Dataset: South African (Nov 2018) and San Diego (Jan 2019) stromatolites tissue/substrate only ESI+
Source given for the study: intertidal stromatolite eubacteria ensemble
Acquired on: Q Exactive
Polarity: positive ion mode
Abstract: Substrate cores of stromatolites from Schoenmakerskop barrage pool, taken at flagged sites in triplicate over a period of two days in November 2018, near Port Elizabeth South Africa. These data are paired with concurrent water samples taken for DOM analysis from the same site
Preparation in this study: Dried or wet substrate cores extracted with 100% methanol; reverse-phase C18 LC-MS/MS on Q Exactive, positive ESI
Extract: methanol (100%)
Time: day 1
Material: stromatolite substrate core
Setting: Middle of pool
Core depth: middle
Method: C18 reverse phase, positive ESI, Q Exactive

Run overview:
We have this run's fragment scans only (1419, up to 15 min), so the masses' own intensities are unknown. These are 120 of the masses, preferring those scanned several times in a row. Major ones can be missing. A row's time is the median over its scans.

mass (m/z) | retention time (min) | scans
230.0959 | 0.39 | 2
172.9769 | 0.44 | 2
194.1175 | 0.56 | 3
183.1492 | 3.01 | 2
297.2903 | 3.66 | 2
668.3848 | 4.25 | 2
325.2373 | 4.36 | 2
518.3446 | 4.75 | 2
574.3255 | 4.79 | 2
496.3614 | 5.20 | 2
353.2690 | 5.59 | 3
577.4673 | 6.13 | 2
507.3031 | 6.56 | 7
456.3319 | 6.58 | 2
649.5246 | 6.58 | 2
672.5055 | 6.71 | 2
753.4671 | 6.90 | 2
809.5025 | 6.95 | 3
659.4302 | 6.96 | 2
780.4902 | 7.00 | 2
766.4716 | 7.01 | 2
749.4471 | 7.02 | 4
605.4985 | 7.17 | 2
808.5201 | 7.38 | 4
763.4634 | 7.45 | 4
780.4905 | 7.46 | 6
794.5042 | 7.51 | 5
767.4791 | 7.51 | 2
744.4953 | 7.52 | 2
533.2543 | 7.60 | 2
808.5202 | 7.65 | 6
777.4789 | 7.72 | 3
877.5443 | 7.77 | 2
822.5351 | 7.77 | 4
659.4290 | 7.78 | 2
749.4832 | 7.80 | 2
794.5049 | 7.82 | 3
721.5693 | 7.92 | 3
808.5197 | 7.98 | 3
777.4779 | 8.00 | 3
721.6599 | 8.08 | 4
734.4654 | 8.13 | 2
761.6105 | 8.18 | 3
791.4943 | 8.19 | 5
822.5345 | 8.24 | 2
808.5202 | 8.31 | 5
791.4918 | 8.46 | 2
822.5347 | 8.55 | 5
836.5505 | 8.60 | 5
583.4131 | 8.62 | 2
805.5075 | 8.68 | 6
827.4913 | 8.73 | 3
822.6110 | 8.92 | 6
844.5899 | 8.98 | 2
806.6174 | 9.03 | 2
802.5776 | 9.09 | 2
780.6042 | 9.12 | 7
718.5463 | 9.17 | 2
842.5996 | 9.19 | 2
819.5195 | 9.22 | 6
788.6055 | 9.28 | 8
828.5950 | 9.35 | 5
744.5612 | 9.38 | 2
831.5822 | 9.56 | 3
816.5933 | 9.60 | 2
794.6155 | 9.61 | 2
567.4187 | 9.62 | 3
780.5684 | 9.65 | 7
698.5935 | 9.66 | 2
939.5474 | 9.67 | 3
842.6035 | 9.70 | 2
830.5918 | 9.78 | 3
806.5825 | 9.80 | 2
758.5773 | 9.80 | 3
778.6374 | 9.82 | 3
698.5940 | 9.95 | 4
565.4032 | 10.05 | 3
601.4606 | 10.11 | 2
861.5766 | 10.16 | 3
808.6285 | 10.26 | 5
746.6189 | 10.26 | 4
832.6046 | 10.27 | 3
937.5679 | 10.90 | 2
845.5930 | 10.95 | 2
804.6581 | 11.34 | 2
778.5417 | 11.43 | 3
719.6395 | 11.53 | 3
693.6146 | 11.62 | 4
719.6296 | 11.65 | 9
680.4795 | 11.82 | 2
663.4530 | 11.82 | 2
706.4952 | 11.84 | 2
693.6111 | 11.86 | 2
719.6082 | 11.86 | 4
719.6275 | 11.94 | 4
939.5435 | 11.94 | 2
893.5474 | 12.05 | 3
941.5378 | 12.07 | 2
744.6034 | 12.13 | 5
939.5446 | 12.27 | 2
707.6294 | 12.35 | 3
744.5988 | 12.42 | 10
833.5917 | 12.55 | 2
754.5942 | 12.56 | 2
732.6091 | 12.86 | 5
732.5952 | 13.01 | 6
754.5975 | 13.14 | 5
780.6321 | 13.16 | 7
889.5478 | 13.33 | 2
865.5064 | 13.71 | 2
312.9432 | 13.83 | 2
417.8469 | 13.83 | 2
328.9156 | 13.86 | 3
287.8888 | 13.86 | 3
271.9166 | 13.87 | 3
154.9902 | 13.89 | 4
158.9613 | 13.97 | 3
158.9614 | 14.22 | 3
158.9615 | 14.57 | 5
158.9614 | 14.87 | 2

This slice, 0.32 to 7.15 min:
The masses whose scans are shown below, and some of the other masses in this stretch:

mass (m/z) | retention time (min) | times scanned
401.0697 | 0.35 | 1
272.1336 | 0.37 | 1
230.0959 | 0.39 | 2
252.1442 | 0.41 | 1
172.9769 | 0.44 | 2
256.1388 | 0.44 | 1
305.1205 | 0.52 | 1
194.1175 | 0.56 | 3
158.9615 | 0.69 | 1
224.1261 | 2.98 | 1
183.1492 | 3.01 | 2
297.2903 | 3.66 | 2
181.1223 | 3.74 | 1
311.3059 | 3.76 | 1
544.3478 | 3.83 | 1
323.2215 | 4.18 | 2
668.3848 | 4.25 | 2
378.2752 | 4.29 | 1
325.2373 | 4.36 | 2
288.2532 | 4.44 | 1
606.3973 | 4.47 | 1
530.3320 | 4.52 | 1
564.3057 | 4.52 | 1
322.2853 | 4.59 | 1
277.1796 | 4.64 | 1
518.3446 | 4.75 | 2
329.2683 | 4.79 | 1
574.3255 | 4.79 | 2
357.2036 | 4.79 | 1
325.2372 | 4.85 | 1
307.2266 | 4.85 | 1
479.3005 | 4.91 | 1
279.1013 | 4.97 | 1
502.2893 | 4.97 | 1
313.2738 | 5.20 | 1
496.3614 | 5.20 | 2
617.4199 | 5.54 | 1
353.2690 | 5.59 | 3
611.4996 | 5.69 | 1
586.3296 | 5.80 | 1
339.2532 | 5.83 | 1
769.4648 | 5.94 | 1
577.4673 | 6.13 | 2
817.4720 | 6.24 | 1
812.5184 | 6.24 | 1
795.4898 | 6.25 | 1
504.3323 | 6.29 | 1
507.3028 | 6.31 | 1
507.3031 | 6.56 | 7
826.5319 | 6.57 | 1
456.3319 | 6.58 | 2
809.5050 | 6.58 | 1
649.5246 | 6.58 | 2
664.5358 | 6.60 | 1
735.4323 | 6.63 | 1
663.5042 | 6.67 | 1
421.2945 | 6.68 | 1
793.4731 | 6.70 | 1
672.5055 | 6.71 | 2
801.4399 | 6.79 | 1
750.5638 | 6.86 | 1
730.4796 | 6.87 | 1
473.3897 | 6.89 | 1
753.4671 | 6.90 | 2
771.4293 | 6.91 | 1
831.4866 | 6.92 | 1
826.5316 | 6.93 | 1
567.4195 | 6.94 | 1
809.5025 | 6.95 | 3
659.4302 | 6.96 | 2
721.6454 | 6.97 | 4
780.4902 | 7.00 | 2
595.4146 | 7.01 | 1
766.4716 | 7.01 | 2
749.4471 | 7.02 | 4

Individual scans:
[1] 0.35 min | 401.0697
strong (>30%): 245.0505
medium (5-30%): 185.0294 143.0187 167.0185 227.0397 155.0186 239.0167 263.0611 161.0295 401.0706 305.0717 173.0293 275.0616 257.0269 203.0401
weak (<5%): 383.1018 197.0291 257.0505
Candidate ion formulas, none certain: C10H18N4O11P+ 0.08.

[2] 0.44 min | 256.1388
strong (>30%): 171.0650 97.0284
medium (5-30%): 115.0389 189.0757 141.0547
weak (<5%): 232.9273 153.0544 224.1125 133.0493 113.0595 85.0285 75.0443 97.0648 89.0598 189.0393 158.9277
Likely formula C9H18O7 ([M+NH4]+, ion C9H22NO7+).
Peak assignments:
- 97.0284 = C5H5O2+
- 115.0389 = C5H7O3+
- 141.0547 = C7H9O3+
- 153.0544 = C8H9O3+
- 171.0650 = C8H11O4+
- 189.0757 = C8H13O5+
- 224.1125 = C8H18NO6+

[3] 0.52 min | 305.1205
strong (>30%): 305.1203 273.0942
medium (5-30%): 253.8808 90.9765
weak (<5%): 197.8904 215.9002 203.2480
Precursor loses CH4O to 273.0942. Candidate ion formulas, none certain: C17H21O3S+ 0.13.

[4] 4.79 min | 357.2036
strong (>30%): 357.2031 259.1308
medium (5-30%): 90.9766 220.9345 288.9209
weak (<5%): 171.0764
Best ion formula, uncertain: C20H30NaO4+.
Peak assignments:
- 259.1308 = C14H20NaO3+
- 357.2031 = C20H30NaO4+ precursor

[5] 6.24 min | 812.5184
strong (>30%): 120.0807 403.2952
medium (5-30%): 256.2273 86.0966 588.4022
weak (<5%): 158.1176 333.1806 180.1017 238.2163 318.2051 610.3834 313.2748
Small ions: 120.0807 C8H10N+, 86.0966 C5H12N+.

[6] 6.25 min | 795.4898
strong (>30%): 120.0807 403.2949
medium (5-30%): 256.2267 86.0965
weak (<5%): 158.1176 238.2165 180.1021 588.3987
Small ions: 120.0807 C8H10N+, 86.0965 C5H12N+.

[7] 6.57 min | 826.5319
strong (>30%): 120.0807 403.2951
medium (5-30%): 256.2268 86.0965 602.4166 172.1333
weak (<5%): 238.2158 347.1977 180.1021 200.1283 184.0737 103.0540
Small ions: 172.1333 C9H18NO2+, 120.0807 C8H10N+, 86.0965 C5H12N+.

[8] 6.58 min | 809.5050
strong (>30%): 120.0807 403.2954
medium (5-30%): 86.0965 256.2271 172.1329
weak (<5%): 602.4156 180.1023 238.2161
Small ions: 172.1329 C9H18NO2+, 120.0807 C8H10N+, 86.0965 C5H12N+.

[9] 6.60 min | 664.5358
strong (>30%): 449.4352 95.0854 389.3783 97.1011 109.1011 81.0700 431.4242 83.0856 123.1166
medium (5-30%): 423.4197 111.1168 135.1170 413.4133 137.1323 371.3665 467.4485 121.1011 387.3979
Best ion formula, uncertain: C36H74NO9+. Another ion of the same compound would help confirm this.
Peak assignments:
- 81.0700 = C6H9+
- 83.0856 = C6H11+
- 95.0854 = C7H11+
- 97.1011 = C7H13+
- 109.1011 = C8H13+
- 111.1168 = C8H15+
- 121.1011 = C9H13+
- 123.1166 = C9H15+
- 135.1170 = C10H15+
- 137.1323 = C10H17+
- 423.4197 = C28H55O2+
- 467.4485 = C33H57N+•

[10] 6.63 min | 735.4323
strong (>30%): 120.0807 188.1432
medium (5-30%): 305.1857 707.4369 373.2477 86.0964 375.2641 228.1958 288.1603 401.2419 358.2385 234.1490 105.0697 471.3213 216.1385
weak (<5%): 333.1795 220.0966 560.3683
Likely formula C41H58N4O8 ([M+H]+, ion C41H59N4O8+).
Peak assignments:
- 86.0964 = C5H12N+
- 105.0697 = C8H9+
- 120.0807 = C8H10N+
- 188.1432 = C13H18N+
- 216.1385 = C14H18NO+
- 220.0966 = C12H14NO3+
- 228.1958 = C13H26NO2+
- 234.1490 = C14H20NO2+
- 288.1603 = C17H22NO3+
- 305.1857 = C17H25N2O3+
- 333.1795 = C18H25N2O4+
- 358.2385 = C22H32NO3+
- 373.2477 = C22H33N2O3+
- 375.2641 = C22H35N2O3+
- 401.2419 = C23H33N2O4+
- 471.3213 = C28H43N2O4+
- 707.4369 = C40H59N4O7+

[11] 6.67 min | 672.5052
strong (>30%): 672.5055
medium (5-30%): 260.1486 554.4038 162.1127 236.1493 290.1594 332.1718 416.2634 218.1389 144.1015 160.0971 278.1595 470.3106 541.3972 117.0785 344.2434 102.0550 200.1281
Formula C37H69NO9 ([M+H]+), rings plus double bonds: 4. No structure assigned.
Peak assignments:
- 102.0550 = C4H8NO2+
- 144.1015 = C7H14NO2+
- 160.0971 = C7H14NO3+
- 162.1127 = C7H16NO3+
- 200.1281 = C10H18NO3+
- 218.1389 = C10H20NO4+
- 236.1493 = C10H22NO5+
- 260.1486 = C12H22NO5+
- 278.1595 = C12H24NO6+
- 290.1594 = C13H24NO6+
- 344.2434 = C18H34NO5+
- 416.2634 = C21H38NO7+
- 470.3106 = C25H44NO7+
- 541.3972 = C30H55NO7+•
- 554.4038 = C31H56NO7+
- 672.5055 = C37H70NO9+ precursor

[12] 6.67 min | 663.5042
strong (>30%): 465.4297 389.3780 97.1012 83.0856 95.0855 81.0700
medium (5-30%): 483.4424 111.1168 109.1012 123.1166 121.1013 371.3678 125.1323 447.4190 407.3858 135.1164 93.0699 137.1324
Precursor loses C6H12O6 to 483.4424. Small ions: 137.1324 C10H17+, 135.1164 C10H15+, 125.1323 C9H17+, 123.1166 C9H15+, 121.1013 C9H13+, 111.1168 C8H15+, 109.1012 C8H13+, 97.1012 C7H13+, 95.0855 C7H11+, 93.0699 C7H9+, 83.0856 C6H11+, 81.0700 C6H9+. Candidate ion formulas, none certain: C35H72N2O7P+ 0.10.

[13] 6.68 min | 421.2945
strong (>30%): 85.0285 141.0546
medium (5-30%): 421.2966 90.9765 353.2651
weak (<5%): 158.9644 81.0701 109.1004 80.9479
Best ion formula, uncertain: C25H41O5+. Another ion of the same compound would help confirm this.
Peak assignments:
- 81.0701 = C6H9+
- 85.0285 = C4H5O2+
- 109.1004 = C8H13+
- 141.0546 = C7H9O3+
- 421.2966 = C25H41O5+ precursor

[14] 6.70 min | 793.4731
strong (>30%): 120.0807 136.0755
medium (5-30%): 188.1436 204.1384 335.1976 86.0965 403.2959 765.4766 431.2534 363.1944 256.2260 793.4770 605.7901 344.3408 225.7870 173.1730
Precursor loses CO to 765.4766. Small ions: 136.0755 C8H10NO+, 120.0807 C8H10N+, 86.0965 C5H12N+.

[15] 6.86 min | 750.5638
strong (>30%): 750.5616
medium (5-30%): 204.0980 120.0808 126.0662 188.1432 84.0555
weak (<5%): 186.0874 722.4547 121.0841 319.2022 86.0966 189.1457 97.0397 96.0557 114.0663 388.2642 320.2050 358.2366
[M+H]+ of C42H75N3O8; best candidate, uncertain: bacteriohopane-,32,33,34-triol-35-cyclitolguanine, CC(CCC(O)C(O)C(O)COC1C(N=C(N)N)C(O)C(O)C1(O)CO)C1CCC2(C)C1CCC1(C)C2CCC2C3(C)CCCC(C)(C)C3CCC21C. This scan alone may not settle the call.
Peak assignments:
- 84.0555 = C3H6N3+
- 86.0966 = C5H12N+
- 96.0557 = C4H6N3+
- 97.0397 = C4H5N2O+
- 114.0663 = C4H8N3O+
- 120.0808 = C8H10N+
- 126.0662 = C5H8N3O+
- 186.0874 = C7H12N3O3+
- 188.1432 = C13H18N+
- 204.0980 = C7H14N3O4+
- 319.2022 = C18H27N2O3+
- 358.2366 = C22H32NO3+
- 388.2642 = C27H34NO+
- 750.5616 = C42H76N3O8+ precursor
Structure candidates for C42H75N3O8 [M+H]+, most likely first:
- 0.69 bacteriohopane-,32,33,34-triol-35-cyclitolguanine, CC(CCC(O)C(O)C(O)COC1C(N=C(N)N)C(O)C(O)C1(O)CO)C1CCC2(C)C1CCC1(C)C2CCC2C3(C)CCCC(C)(C)C3CCC21C
- 0.31 none of these

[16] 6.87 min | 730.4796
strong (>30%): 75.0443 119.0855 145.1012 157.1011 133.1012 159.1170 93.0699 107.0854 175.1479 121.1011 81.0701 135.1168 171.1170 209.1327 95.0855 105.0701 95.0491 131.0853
Small ions: 171.1170 C13H15+, 159.1170 C12H15+, 157.1011 C12H13+, 145.1012 C11H13+, 135.1168 C10H15+, 133.1012 C10H13+, 131.0853 C10H11+, 121.1011 C9H13+, 119.0855 C9H11+, 107.0854 C8H11+, 105.0701 C8H9+, 95.0855 C7H11+, 95.0491 C6H7O+, 93.0699 C7H9+, 81.0701 C6H9+, 75.0443 C3H7O2+. Candidate ion formulas, none certain: C42H69NO7P+ 0.40.

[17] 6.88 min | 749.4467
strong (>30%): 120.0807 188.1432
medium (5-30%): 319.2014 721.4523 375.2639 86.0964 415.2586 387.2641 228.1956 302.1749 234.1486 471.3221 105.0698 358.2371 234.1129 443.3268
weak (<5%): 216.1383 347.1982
Likely formula C42H60N4O8 ([M+H]+, ion C42H61N4O8+). This scan alone may not settle the call.
Peak assignments:
- 86.0964 = C5H12N+
- 105.0698 = C8H9+
- 120.0807 = C8H10N+
- 188.1432 = C13H18N+
- 228.1956 = C13H26NO2+
- 234.1129 = C13H16NO3+
- 234.1486 = C14H20NO2+
- 302.1749 = C18H24NO3+
- 319.2014 = C18H27N2O3+
- 358.2371 = C22H32NO3+
- 375.2639 = C22H35N2O3+
- 387.2641 = C23H35N2O3+
- 415.2586 = C24H35N2O4+
- 443.3268 = C27H43N2O3+
- 471.3221 = C28H43N2O4+
- 721.4523 = C41H61N4O7+

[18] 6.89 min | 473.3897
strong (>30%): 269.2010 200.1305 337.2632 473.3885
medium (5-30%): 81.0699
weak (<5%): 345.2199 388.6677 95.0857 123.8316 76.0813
Candidate ion formulas, none certain: C33H49N2+ 0.78. If C33H49N2+: fragments: 337.2632 C23H33N2+, 269.2010 C18H25N2+, 81.0699 C6H9+.

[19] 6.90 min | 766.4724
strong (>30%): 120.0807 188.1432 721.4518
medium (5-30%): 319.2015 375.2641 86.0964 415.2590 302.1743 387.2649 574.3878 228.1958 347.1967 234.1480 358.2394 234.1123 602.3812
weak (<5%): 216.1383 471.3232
Comes out with scan 17, and together they fit one molecule, C42H60N4O8, as [M+H]+ there and [M+NH4]+ here. From this scan alone: Precursor loses CH3NO to 721.4518. Small ions: 120.0807 C8H10N+, 86.0964 C5H12N+.

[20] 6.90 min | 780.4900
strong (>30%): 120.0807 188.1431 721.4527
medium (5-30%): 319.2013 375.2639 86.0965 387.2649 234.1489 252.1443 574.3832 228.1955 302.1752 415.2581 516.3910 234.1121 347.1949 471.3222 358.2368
Small ions: 120.0807 C8H10N+, 86.0965 C5H12N+.

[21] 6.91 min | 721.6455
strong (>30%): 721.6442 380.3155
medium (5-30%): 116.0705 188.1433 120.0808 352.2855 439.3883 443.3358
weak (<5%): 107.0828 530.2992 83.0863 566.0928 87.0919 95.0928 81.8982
Candidate ion formulas, none certain: C44H85N2O5+ 0.76. If C44H85N2O5+: assigned product ions: 439.3883 C26H51N2O3+, 380.3155 C23H42NO3+, 352.2855 C21H38NO3+, 188.1433 C13H18N+, 120.0808 C8H10N+, 116.0705 C5H10NO2+, 87.0919 C4H11N2+, 83.0863 C6H11+.

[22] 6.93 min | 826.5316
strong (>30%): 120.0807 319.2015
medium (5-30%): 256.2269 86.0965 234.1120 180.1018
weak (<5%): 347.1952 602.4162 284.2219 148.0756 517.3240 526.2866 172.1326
Small ions: 120.0807 C8H10N+, 86.0965 C5H12N+.

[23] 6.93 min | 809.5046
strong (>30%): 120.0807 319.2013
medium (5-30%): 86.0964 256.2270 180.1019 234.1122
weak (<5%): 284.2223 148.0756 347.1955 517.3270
Small ions: 120.0807 C8H10N+, 86.0964 C5H12N+.

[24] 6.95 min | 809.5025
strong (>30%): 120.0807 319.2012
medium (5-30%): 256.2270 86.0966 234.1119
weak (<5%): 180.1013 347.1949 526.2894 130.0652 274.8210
Small ions: 120.0807 C8H10N+, 86.0966 C5H12N+.

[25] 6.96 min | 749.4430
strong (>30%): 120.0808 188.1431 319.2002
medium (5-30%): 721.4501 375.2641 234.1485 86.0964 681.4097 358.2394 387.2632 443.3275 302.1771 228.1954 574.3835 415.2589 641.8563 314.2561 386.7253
Precursor loses CO to 721.4501. Small ions: 120.0808 C8H10N+, 86.0964 C5H12N+.

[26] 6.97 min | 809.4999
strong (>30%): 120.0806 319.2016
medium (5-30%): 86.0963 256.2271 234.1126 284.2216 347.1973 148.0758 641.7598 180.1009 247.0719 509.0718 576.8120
Small ions: 120.0806 C8H10N+, 86.0963 C5H12N+.

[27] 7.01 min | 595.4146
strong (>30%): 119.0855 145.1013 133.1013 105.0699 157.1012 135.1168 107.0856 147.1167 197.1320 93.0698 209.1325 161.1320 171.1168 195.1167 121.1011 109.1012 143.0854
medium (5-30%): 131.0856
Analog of Astaxanthin (CC(C=CC=C(C)C=CC1C(C)C(=O)C(=O)CC1(C)C)=CC=CC=C(C)C=CC=C(C)C=CC1C(C)C(=O)C(=O)CC1(C)C); mass difference -1.9793, +CH2 -O. So [M+H]+ of C41H54O3. The formula is firmer than the structure.
Peak assignments:
- 93.0698 = C7H9+
- 105.0699 = C8H9+
- 107.0856 = C8H11+
- 109.1012 = C8H13+
- 119.0855 = C9H11+
- 121.1011 = C9H13+
- 131.0856 = C10H11+
- 133.1013 = C10H13+
- 135.1168 = C10H15+
- 143.0854 = C11H11+
- 145.1013 = C11H13+
- 147.1167 = C11H15+
- 157.1012 = C12H13+
- 161.1320 = C12H17+
- 171.1168 = C13H15+
- 195.1167 = C15H15+
- 197.1320 = C15H17+
- 209.1325 = C16H17+

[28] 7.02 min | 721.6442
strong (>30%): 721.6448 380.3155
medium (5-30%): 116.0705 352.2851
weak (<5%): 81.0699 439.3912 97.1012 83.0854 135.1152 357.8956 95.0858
Candidate ion formulas, none certain: C44H85N2O5+ 0.63. If C44H85N2O5+: assigned ions: 380.3155 C23H42NO3+, 352.2851 C21H38NO3+, 116.0705 C5H10NO2+, 97.1012 C7H13+, 95.0858 C7H11+, 83.0854 C6H11+, 81.0699 C6H9+.

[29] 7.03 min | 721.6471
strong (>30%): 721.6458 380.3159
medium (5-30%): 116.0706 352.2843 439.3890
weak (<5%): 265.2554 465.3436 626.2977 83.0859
Small ions: 116.0706 C5H10NO2+, 83.0859 C6H11+. Candidate ion formulas, none certain: C44H85N2O5+ 0.11.

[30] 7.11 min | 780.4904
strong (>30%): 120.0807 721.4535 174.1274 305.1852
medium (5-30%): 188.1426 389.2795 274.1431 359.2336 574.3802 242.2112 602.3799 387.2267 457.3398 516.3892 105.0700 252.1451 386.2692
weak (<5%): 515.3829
Small ions: 174.1274 C12H16N+, 120.0807 C8H10N+, 105.0700 C8H9+.

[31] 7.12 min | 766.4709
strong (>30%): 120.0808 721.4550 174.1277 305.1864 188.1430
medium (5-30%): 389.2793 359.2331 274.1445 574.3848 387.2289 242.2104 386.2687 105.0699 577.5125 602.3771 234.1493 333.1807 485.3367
This mass peaks at the same time as that of scan 17, and the two masses fit one molecule, C42H60N4O8, as [M+H]+ there and [M+NH4]+ here. From this scan alone: Small ions: 174.1277 C12H16N+, 120.0808 C8H10N+, 105.0699 C8H9+.

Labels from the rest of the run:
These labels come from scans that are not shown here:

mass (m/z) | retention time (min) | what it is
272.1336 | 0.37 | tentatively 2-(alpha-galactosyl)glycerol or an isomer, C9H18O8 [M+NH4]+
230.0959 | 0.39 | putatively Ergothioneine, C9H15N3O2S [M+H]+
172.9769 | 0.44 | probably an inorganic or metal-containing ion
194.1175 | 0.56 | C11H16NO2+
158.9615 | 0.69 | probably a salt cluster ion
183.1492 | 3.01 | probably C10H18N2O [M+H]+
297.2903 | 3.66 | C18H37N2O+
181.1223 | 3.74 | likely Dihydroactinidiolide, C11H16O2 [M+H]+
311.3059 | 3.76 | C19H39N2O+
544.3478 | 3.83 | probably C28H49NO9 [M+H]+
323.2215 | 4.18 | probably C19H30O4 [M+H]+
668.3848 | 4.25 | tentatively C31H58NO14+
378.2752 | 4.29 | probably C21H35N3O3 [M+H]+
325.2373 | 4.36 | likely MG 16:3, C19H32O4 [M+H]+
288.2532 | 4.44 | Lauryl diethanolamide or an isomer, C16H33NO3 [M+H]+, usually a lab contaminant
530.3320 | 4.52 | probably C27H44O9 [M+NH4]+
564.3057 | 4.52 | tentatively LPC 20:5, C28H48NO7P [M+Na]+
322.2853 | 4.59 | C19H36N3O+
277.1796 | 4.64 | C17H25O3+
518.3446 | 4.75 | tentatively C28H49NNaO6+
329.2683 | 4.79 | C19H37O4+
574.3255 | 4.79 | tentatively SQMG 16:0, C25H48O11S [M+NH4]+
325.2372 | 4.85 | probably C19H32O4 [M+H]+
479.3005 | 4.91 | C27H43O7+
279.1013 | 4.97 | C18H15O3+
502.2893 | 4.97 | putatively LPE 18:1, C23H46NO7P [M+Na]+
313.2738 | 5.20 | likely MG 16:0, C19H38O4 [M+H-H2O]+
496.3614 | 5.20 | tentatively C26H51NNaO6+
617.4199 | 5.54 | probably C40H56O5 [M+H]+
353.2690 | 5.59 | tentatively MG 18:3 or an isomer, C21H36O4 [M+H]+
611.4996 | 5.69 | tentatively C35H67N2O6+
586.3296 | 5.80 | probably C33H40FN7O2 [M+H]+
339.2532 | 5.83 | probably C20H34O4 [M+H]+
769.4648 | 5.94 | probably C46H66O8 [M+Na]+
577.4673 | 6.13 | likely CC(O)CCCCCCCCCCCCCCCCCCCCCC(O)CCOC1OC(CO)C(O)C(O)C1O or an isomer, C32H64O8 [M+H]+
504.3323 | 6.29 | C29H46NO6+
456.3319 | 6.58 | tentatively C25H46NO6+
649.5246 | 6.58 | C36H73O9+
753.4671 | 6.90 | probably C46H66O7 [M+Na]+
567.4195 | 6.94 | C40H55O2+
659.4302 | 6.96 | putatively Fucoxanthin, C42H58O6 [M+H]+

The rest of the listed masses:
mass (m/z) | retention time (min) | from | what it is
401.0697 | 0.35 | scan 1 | unlabelled
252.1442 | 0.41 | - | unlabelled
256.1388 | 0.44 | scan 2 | probably C9H18O7 [M+NH4]+
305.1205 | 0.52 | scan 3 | unlabelled
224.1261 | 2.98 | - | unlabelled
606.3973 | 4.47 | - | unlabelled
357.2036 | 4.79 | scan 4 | tentatively C20H30NaO4+
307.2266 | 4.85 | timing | probably [M+H-H2O]+ of the molecule that gives 325.2372 (C19H32O4)
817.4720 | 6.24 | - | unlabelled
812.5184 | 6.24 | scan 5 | unlabelled
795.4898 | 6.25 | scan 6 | unlabelled
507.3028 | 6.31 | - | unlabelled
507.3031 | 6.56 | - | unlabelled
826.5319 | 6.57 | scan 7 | unlabelled
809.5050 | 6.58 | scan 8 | unlabelled
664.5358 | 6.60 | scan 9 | tentatively C36H74NO9+
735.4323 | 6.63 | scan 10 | probably C41H58N4O8 [M+H]+
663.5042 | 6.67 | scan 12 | unlabelled
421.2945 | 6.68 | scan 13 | tentatively C25H41O5+
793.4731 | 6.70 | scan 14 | unlabelled
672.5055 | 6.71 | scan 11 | probably C37H69NO9 [M+H]+
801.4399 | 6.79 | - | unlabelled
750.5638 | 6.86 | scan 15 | tentatively bacteriohopane-,32,33,34-triol-35-cyclitolguanine, C42H75N3O8 [M+H]+
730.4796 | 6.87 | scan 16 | unlabelled
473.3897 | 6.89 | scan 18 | unlabelled
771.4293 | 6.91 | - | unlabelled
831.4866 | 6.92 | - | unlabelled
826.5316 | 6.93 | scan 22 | unlabelled
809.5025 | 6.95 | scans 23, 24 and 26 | unlabelled
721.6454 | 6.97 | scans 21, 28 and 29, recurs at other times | unlabelled (perhaps background, or a peak's tail)
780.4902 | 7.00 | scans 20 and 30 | unlabelled
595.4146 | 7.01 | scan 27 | probably C41H54O3 [M+H]+
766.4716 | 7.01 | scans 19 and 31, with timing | probably [M+NH4]+ of the molecule that gives 749.4471 (C42H60N4O8)
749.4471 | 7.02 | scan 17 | probably C42H60N4O8 [M+H]+

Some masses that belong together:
- At 4.85 min, 2 masses probably come from one molecule, C19H32O4: 325.2372 [M+H]+ and 307.2266 [M+H-H2O]+.
- At 7.02 min, 2 masses probably come from one molecule, C42H60N4O8: 749.4471 [M+H]+ and 766.4716 [M+NH4]+.